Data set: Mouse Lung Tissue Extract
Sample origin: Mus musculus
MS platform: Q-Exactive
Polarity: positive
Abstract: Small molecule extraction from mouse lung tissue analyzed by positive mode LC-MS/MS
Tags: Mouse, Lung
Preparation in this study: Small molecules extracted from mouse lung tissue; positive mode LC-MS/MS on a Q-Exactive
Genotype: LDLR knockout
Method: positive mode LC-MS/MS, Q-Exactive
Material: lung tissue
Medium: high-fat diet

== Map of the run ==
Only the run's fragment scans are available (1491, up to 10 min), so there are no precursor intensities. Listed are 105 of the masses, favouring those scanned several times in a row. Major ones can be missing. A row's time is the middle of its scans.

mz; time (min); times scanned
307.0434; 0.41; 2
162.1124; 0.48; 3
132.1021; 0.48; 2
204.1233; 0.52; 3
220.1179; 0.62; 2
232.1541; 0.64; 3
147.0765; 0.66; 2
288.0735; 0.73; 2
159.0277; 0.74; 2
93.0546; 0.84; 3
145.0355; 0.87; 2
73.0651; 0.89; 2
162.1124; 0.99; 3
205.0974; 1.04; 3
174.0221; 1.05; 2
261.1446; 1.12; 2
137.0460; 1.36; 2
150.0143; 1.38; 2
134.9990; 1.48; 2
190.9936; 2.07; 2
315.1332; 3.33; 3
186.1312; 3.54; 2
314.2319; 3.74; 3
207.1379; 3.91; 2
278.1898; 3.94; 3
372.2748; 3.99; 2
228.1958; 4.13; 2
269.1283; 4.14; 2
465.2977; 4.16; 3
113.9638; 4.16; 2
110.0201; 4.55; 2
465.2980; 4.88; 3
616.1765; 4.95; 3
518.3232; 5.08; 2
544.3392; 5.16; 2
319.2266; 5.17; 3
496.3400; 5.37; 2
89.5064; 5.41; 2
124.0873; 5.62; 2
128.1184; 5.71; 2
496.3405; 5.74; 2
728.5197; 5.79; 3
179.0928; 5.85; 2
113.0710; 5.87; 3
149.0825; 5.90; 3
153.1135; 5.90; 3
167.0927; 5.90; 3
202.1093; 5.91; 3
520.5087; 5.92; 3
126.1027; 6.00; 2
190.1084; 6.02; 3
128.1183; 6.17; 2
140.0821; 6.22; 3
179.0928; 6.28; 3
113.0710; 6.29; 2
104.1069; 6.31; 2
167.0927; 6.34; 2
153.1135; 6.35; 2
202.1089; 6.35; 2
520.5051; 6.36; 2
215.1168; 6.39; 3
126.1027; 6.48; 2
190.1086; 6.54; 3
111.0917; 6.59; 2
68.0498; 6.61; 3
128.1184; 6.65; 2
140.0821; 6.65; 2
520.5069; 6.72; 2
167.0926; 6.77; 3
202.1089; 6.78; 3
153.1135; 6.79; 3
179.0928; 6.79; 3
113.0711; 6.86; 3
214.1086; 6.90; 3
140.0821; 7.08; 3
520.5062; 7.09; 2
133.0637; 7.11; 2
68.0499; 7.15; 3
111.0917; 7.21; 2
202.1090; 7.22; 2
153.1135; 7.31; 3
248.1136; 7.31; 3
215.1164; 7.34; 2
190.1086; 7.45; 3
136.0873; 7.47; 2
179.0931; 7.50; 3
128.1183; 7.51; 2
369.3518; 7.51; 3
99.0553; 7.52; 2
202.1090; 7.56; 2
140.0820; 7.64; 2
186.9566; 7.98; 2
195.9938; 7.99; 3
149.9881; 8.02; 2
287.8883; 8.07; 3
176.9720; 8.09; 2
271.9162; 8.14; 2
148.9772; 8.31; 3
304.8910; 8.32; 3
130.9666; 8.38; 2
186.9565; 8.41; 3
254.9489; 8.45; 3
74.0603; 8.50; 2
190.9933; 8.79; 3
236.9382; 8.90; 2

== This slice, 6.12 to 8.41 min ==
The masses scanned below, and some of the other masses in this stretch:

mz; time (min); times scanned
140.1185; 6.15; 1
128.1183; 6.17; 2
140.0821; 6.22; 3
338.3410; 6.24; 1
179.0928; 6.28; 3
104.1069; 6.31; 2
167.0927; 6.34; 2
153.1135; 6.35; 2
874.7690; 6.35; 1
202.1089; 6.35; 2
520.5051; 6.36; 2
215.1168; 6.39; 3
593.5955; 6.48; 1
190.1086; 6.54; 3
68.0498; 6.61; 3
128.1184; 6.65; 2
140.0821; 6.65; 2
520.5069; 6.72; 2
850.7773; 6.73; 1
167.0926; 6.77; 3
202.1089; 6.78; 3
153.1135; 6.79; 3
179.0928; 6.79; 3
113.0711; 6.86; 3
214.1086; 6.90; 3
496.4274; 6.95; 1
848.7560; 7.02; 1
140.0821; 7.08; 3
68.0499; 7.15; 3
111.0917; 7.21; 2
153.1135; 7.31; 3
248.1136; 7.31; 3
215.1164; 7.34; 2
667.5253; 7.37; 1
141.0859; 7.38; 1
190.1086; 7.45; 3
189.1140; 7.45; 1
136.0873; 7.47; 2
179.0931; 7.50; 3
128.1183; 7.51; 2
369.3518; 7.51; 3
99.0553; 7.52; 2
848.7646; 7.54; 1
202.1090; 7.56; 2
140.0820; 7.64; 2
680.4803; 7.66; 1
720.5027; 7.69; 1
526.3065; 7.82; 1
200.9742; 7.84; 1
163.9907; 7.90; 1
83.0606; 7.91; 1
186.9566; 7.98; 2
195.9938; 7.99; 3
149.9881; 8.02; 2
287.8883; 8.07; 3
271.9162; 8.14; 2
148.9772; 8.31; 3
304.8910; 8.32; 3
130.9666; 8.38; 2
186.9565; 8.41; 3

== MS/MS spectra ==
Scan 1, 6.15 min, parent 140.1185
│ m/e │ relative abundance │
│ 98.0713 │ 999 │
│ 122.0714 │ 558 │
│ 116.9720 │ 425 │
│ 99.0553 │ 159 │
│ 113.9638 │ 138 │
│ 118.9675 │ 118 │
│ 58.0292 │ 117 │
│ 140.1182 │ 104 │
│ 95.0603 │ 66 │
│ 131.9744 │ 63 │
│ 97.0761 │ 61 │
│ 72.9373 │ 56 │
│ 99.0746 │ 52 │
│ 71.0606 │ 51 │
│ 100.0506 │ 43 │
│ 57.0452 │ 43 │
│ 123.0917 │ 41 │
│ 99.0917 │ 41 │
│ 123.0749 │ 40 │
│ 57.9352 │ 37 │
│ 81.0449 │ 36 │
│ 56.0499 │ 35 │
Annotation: Likely formula C7H13N3 ([M+H]+, ion C7H14N3+).

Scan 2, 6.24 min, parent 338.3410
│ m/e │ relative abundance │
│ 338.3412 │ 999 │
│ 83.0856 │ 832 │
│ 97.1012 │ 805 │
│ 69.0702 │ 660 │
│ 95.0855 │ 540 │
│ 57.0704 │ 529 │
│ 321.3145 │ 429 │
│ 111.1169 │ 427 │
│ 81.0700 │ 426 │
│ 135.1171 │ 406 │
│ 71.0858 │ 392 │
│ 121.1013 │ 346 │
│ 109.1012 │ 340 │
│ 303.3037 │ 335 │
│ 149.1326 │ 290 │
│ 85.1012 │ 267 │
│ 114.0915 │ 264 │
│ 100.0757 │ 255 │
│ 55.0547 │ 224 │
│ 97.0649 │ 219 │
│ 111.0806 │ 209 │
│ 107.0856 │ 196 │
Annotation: Likely formula C22H43NO ([M+H]+, ion C22H44NO+).
Peak formulas, by exact mass: 338.3412 precursor; 321.3145 C22H41O+ (loss of NH3); 303.3037 C22H39+ (loss of H2O + NH3); 149.1326 C11H17+; 135.1171 C10H15+; 121.1013 C9H13+; 114.0915 C6H12NO+; 111.1169 C8H15+; 111.0806 C7H11O+; 109.1012 C8H13+; 107.0856 C8H11+; 100.0757 C5H10NO+; 97.1012 C7H13+; 97.0649 C6H9O+; 95.0855 C7H11+; 85.1012 C6H13+; 83.0856 C6H11+; 81.0700 C6H9+; 71.0858 C5H11+; 69.0702 C5H9+; 57.0704 C4H9+; 55.0547 C4H7+

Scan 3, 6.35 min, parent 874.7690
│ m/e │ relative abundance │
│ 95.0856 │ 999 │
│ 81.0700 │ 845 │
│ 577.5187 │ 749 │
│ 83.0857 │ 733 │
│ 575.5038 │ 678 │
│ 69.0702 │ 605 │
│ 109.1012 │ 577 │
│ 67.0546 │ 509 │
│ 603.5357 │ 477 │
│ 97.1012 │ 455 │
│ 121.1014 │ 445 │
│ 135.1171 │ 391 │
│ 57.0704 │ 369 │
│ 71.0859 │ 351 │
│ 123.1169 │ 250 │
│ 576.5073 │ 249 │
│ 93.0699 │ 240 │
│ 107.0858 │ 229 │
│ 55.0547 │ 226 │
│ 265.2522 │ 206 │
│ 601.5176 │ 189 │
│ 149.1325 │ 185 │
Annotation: Small ions: 149.1325 C11H17+, 135.1171 C10H15+, 123.1169 C9H15+, 121.1014 C9H13+, 109.1012 C8H13+, 107.0858 C8H11+, 97.1012 C7H13+, 95.0856 C7H11+, 93.0699 C7H9+, 83.0857 C6H11+, 81.0700 C6H9+, 71.0859 C5H11+, 69.0702 C5H9+, 67.0546 C5H7+, 57.0704 C4H9+, 55.0547 C4H7+. No formula scored well. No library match.

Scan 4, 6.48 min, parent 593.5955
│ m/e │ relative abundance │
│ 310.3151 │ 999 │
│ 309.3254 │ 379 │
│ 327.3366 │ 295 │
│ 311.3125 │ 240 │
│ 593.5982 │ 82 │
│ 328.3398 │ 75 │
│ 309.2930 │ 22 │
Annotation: Tentative composition C38H77N2O2+. This spectrum alone may not be enough to confirm it. Some main peaks are unassigned, so the spectrum may be mixed.

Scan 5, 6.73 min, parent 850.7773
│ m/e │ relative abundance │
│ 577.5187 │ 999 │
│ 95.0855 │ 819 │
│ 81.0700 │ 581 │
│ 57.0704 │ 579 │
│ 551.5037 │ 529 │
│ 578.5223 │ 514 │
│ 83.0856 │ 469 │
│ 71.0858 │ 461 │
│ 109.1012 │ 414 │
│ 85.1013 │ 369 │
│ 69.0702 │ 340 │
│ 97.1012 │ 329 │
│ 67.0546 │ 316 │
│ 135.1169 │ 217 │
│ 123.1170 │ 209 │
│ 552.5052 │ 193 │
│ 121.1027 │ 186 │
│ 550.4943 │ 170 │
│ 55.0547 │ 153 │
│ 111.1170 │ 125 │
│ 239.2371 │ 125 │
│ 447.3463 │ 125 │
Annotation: Tentative composition C53H102NO6+.

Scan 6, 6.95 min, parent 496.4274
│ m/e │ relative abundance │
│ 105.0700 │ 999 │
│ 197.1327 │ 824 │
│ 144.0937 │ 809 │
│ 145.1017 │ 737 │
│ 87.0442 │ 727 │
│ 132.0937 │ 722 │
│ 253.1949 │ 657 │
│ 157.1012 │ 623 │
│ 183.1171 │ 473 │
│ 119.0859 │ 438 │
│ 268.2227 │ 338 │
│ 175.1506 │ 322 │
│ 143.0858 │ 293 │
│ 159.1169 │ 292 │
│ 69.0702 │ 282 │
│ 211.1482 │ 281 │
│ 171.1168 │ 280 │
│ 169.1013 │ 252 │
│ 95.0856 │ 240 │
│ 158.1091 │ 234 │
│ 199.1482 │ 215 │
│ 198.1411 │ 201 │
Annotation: Small ions: 171.1168 C13H15+, 169.1013 C13H13+, 159.1169 C12H15+, 157.1012 C12H13+, 145.1017 C11H13+, 143.0858 C11H11+, 119.0859 C9H11+, 105.0700 C8H9+, 95.0856 C7H11+, 87.0442 C4H7O2+, 69.0702 C5H9+. No formula scored well. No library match.

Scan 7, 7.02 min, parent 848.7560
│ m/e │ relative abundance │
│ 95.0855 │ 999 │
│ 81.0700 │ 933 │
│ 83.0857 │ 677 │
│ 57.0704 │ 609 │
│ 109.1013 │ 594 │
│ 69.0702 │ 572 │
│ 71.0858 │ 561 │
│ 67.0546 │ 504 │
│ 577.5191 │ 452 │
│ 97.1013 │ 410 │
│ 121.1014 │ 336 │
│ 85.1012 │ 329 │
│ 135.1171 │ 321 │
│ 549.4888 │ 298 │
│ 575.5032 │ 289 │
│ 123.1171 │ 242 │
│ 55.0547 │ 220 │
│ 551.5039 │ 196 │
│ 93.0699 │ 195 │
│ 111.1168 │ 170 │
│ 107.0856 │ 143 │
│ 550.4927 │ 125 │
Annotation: Small ions: 135.1171 C10H15+, 123.1171 C9H15+, 121.1014 C9H13+, 111.1168 C8H15+, 109.1013 C8H13+, 107.0856 C8H11+, 97.1013 C7H13+, 95.0855 C7H11+, 93.0699 C7H9+, 85.1012 C6H13+, 83.0857 C6H11+, 81.0700 C6H9+, 71.0858 C5H11+, 69.0702 C5H9+, 67.0546 C5H7+, 57.0704 C4H9+, 55.0547 C4H7+. No formula scored well. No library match.

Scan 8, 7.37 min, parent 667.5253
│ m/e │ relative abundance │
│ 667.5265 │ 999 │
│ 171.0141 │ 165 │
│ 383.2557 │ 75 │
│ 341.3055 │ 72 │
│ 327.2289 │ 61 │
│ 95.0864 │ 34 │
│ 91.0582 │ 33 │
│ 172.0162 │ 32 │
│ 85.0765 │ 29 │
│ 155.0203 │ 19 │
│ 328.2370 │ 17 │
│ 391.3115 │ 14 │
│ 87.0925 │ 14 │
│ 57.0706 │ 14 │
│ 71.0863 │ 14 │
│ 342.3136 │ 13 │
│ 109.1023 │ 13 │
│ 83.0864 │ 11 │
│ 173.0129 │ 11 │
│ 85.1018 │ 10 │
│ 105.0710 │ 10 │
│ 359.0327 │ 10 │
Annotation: Small ions: 109.1023 C8H13+, 105.0710 C8H9+, 95.0864 C7H11+, 87.0925 C4H11N2+, 85.1018 C6H13+, 85.0765 C4H9N2+, 83.0864 C6H11+, 71.0863 C5H11+, 57.0706 C4H9+. No formula scored well. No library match.

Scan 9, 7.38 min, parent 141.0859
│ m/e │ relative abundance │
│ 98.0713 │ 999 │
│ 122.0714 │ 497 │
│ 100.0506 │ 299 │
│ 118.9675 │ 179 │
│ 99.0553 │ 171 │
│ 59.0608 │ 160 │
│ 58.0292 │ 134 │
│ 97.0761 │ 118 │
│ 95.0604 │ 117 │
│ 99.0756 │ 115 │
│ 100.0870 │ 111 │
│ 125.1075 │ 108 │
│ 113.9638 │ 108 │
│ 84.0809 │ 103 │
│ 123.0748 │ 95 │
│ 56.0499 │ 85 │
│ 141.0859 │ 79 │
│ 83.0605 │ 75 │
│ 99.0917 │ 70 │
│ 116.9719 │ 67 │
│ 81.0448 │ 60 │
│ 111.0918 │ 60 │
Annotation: No formula scored well. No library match.

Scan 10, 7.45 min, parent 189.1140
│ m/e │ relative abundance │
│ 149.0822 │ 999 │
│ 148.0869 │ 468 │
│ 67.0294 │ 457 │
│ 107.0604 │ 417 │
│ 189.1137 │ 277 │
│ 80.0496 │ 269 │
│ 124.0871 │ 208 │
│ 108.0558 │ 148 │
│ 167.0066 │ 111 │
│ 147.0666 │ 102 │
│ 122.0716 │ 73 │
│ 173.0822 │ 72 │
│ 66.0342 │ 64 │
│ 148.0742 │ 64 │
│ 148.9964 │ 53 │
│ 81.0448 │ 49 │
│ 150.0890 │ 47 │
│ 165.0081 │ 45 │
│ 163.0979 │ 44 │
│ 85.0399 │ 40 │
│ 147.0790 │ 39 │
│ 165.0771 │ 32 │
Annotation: Tentative composition C10H13N4+.
Peak formulas, by exact mass: 189.1137 precursor; 173.0822 C9H9N4+ (loss of CH4); 163.0979 C8H11N4+ (loss of C2H2); 149.0822 C7H9N4+ (loss of C3H4); 148.0869 C8H10N3+ (loss of C2H3N); 147.0666 C7H7N4+ (loss of C3H6); 124.0871 C6H10N3+ (loss of C4H3N); 122.0716 C6H8N3+ (loss of C4H5N); 108.0558 C5H6N3+ (loss of C5H7N); 107.0604 C6H7N2+ (loss of C4H6N2); 81.0448 C4H5N2+; 80.0496 C5H6N+; 67.0294 C3H3N2+; 66.0342 C4H4N+

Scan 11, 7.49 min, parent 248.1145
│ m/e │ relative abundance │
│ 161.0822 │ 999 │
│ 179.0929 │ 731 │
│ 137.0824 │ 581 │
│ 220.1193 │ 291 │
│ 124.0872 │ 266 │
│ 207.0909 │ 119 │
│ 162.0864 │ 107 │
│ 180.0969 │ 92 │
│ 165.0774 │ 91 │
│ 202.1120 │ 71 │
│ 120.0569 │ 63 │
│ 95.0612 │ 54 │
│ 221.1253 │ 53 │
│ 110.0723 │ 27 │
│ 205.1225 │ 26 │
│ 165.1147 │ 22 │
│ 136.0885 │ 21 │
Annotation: Tentative composition C11H14N5O2+.
Peak formulas, by exact mass: 220.1193 C10H14N5O+ (loss of CO); 179.0929 C8H11N4O+ (loss of C3H3NO); 165.0774 C7H9N4O+ (loss of C4H5NO); 161.0822 C8H9N4+ (loss of C3H5NO2); 137.0824 C6H9N4+; 124.0872 C6H10N3+; 95.0612 C5H7N2+

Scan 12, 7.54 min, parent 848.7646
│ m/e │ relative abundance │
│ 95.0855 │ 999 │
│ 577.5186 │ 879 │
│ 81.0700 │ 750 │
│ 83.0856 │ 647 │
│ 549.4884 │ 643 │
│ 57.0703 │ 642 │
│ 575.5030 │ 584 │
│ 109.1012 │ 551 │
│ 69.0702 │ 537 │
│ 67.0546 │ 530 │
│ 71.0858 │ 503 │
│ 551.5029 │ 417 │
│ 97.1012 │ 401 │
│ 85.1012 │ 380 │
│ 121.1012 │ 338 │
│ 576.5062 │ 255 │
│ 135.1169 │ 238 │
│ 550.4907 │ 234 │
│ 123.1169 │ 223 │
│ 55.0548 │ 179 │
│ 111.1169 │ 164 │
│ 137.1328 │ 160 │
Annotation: Likely formula C53H98O6 ([M+NH4]+, ion C53H102NO6+). This scan alone may not settle the call.
Peak formulas, by exact mass: 577.5186 C37H69O4+; 575.5030 C37H67O4+; 551.5029 C35H67O4+; 549.4884 C35H65O4+; 137.1328 C10H17+; 135.1169 C10H15+; 123.1169 C9H15+; 121.1012 C9H13+; 111.1169 C8H15+; 109.1012 C8H13+; 97.1012 C7H13+; 95.0855 C7H11+; 85.1012 C6H13+; 83.0856 C6H11+; 81.0700 C6H9+; 71.0858 C5H11+; 69.0702 C5H9+; 67.0546 C5H7+; 57.0703 C4H9+; 55.0548 C4H7+

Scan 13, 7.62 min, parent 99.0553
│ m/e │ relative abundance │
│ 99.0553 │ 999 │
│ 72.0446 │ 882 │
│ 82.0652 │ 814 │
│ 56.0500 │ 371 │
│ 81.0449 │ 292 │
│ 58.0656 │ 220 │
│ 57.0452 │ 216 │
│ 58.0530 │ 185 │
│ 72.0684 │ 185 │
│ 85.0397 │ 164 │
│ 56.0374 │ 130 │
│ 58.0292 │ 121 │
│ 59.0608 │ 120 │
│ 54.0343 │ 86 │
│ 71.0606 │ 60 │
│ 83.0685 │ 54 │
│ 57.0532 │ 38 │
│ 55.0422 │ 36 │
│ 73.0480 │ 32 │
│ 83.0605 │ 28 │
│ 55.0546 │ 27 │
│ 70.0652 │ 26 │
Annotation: Likely formula C4H6N2O ([M+H]+, ion C4H7N2O+).
Peak formulas, by exact mass: 99.0553 precursor; 85.0397 C3H5N2O+ (loss of CH2); 81.0449 C4H5N2+ (loss of H2O); 72.0446 C3H6NO+ (loss of HCN); 71.0606 C3H7N2+ (loss of CO); 58.0292 C2H4NO+ (loss of C2H3N); 57.0452 C2H5N2+ (loss of C2H2O); 56.0500 C3H6N+ (loss of HNCO); 54.0343 C3H4N+ (loss of CH3NO)

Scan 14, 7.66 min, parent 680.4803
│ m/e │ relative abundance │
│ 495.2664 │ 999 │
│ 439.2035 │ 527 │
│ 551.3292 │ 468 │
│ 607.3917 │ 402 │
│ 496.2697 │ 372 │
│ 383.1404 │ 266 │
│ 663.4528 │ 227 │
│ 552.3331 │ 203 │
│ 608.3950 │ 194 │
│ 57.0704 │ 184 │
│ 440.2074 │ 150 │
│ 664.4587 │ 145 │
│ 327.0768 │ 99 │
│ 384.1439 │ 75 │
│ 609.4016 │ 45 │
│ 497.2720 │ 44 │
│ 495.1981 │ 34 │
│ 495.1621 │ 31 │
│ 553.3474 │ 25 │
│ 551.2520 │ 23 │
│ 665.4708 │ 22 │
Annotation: Likely Tris(2,4-di-tert-butylphenyl)phosphate, CC(C)(C)c1ccc(OP(=O)(Oc2ccc(C(C)(C)C)cc2C(C)(C)C)Oc2ccc(C(C)(C)C)cc2C(C)(C)C)c(C(C)(C)C)c1 (C42H63O4P, [M+NH4]+).
Peak formulas, by exact mass: 664.4587 C42H65O4P+•; 663.4528 C42H64O4P+ (loss of NH3); 607.3917 C38H56O4P+ (loss of C4H11N); 551.3292 C34H48O4P+; 495.2664 C30H40O4P+; 439.2035 C26H32O4P+; 383.1404 C22H24O4P+; 327.0768 C18H16O4P+; 57.0704 C4H9+
Ranked candidates for C42H63O4P [M+NH4]+: Tris(2,4-di-tert-butylphenyl)phosphate, CC(C)(C)c1ccc(OP(=O)(Oc2ccc(C(C)(C)C)cc2C(C)(C)C)Oc2ccc(C(C)(C)C)cc2C(C)(C)C)c(C(C)(C)C)c1: 0.86; none of these: 0.14

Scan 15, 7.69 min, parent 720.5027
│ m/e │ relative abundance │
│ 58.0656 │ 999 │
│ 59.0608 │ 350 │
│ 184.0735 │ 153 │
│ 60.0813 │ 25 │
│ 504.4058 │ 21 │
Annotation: Small ions: 59.0608 C2H7N2+, 58.0656 C3H8N+. No formula scored well. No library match.

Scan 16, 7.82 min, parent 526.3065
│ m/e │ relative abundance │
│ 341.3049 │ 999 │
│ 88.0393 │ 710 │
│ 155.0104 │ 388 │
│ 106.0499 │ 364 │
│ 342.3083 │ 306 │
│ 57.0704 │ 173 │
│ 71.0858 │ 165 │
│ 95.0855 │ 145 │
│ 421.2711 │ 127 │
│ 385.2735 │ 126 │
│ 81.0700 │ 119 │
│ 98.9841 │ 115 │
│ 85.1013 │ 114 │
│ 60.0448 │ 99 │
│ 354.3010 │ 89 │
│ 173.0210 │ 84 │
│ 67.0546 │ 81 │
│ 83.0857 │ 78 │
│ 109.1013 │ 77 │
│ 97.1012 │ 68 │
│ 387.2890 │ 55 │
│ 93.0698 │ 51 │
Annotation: Small ions: 109.1013 C8H13+, 106.0499 C3H8NO3+, 97.1012 C7H13+, 95.0855 C7H11+, 93.0698 C7H9+, 88.0393 C3H6NO2+, 85.1013 C6H13+, 83.0857 C6H11+, 81.0700 C6H9+, 71.0858 C5H11+, 67.0546 C5H7+, 60.0448 C2H6NO+, 57.0704 C4H9+. No formula scored well. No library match.

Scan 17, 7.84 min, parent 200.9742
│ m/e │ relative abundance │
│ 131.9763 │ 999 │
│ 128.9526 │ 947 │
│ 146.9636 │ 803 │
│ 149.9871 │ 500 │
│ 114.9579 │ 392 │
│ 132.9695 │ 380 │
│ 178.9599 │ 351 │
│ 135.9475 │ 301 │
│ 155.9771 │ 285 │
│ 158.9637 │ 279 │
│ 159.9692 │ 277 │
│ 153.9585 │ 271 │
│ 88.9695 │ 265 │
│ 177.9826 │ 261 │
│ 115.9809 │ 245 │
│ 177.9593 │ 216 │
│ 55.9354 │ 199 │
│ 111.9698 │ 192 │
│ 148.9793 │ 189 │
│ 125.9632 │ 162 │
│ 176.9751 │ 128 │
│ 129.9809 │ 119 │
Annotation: Likely inorganic or metal-containing ion.

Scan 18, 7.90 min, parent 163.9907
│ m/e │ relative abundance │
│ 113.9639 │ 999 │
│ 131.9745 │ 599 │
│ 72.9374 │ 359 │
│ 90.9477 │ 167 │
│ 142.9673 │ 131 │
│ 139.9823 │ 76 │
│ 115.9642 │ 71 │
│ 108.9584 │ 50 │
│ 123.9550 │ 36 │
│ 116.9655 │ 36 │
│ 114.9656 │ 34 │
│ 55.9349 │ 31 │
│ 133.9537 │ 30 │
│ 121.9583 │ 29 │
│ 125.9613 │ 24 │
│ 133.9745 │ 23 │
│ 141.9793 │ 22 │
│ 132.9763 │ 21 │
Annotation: Likely inorganic or metal-containing ion.

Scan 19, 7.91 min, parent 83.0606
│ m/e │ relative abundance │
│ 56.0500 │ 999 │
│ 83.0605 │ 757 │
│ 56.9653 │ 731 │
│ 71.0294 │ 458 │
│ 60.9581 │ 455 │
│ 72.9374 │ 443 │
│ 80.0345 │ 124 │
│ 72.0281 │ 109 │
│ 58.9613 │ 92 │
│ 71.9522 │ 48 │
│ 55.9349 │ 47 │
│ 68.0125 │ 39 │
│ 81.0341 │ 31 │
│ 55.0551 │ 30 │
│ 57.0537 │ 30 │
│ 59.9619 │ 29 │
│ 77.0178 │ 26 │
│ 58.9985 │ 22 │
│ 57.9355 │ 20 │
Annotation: The ion is C4H7N2+. This scan alone may not settle the call. Some main peaks are unassigned, so the spectrum may be mixed.

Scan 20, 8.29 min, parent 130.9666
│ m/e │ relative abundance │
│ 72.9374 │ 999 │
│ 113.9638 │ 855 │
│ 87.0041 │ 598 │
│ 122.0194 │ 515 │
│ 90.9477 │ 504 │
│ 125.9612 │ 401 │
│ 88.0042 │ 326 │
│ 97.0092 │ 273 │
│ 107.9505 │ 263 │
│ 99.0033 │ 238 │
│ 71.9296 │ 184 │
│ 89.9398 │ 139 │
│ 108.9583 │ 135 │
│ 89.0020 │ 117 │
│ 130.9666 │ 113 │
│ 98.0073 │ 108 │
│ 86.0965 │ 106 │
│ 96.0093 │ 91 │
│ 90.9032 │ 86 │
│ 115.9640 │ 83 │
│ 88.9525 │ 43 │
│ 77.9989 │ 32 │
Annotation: Likely iron adduct ion: FeC2H5NO2+.

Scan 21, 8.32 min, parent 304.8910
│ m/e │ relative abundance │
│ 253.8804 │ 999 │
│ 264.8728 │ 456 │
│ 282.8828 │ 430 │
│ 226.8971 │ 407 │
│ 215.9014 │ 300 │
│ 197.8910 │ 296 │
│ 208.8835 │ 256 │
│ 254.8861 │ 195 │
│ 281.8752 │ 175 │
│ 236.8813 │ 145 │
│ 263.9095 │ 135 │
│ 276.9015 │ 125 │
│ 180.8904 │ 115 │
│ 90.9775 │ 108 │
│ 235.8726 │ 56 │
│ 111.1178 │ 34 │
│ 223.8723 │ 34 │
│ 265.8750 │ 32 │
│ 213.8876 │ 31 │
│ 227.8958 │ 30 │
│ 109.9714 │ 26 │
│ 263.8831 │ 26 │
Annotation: Likely inorganic or metal-containing ion.

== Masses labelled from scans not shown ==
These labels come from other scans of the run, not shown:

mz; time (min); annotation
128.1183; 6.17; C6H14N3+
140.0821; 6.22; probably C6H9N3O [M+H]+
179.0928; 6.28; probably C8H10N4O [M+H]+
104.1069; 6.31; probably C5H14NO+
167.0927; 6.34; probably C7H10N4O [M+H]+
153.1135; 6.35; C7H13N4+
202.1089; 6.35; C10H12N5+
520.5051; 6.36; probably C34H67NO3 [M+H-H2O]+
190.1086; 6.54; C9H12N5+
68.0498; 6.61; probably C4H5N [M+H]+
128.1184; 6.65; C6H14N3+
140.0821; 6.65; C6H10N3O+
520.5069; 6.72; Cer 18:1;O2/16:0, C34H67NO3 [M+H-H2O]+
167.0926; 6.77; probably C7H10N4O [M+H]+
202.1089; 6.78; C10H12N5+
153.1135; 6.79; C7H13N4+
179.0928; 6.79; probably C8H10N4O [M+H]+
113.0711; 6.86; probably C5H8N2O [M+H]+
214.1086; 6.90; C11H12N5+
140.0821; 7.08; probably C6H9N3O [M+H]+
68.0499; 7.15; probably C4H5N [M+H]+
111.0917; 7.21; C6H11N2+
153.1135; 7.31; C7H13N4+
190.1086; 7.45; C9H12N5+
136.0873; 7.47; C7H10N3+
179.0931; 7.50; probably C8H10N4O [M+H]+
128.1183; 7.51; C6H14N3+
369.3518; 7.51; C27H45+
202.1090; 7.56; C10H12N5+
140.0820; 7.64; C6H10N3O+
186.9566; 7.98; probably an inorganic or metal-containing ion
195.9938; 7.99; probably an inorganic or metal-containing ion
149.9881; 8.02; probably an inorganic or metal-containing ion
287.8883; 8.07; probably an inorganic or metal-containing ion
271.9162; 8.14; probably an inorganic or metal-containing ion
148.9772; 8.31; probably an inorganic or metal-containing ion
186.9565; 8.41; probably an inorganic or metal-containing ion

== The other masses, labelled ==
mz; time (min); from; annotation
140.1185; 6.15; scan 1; probably C7H13N3 [M+H]+
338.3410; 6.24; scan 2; probably C22H43NO [M+H]+
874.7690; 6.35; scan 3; unassigned
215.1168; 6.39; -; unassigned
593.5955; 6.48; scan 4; tentatively C38H77N2O2+ (the spectrum may be mixed)
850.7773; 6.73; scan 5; perhaps an isotope peak of C53H102NO6+
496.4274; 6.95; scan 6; unassigned
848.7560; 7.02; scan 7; unassigned
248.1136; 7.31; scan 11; tentatively C11H14N5O2+
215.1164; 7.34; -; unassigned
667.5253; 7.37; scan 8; unassigned
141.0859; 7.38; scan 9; unassigned
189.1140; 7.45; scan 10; tentatively C10H13N4+
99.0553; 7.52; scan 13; probably C4H6N2O [M+H]+
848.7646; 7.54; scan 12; probably C53H98O6 [M+NH4]+
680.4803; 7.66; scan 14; likely Tris(2,4-di-tert-butylphenyl)phosphate, C42H63O4P [M+NH4]+, usually a lab contaminant
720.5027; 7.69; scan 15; unassigned
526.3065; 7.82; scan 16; unassigned
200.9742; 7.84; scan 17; probably an inorganic or metal-containing ion
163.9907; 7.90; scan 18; probably an inorganic or metal-containing ion
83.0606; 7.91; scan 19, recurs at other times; probably C4H7N2+ (the spectrum may be mixed) (perhaps background, or a peak's tail)
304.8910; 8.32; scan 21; probably an inorganic or metal-containing ion
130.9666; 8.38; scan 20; probably an iron adduct ion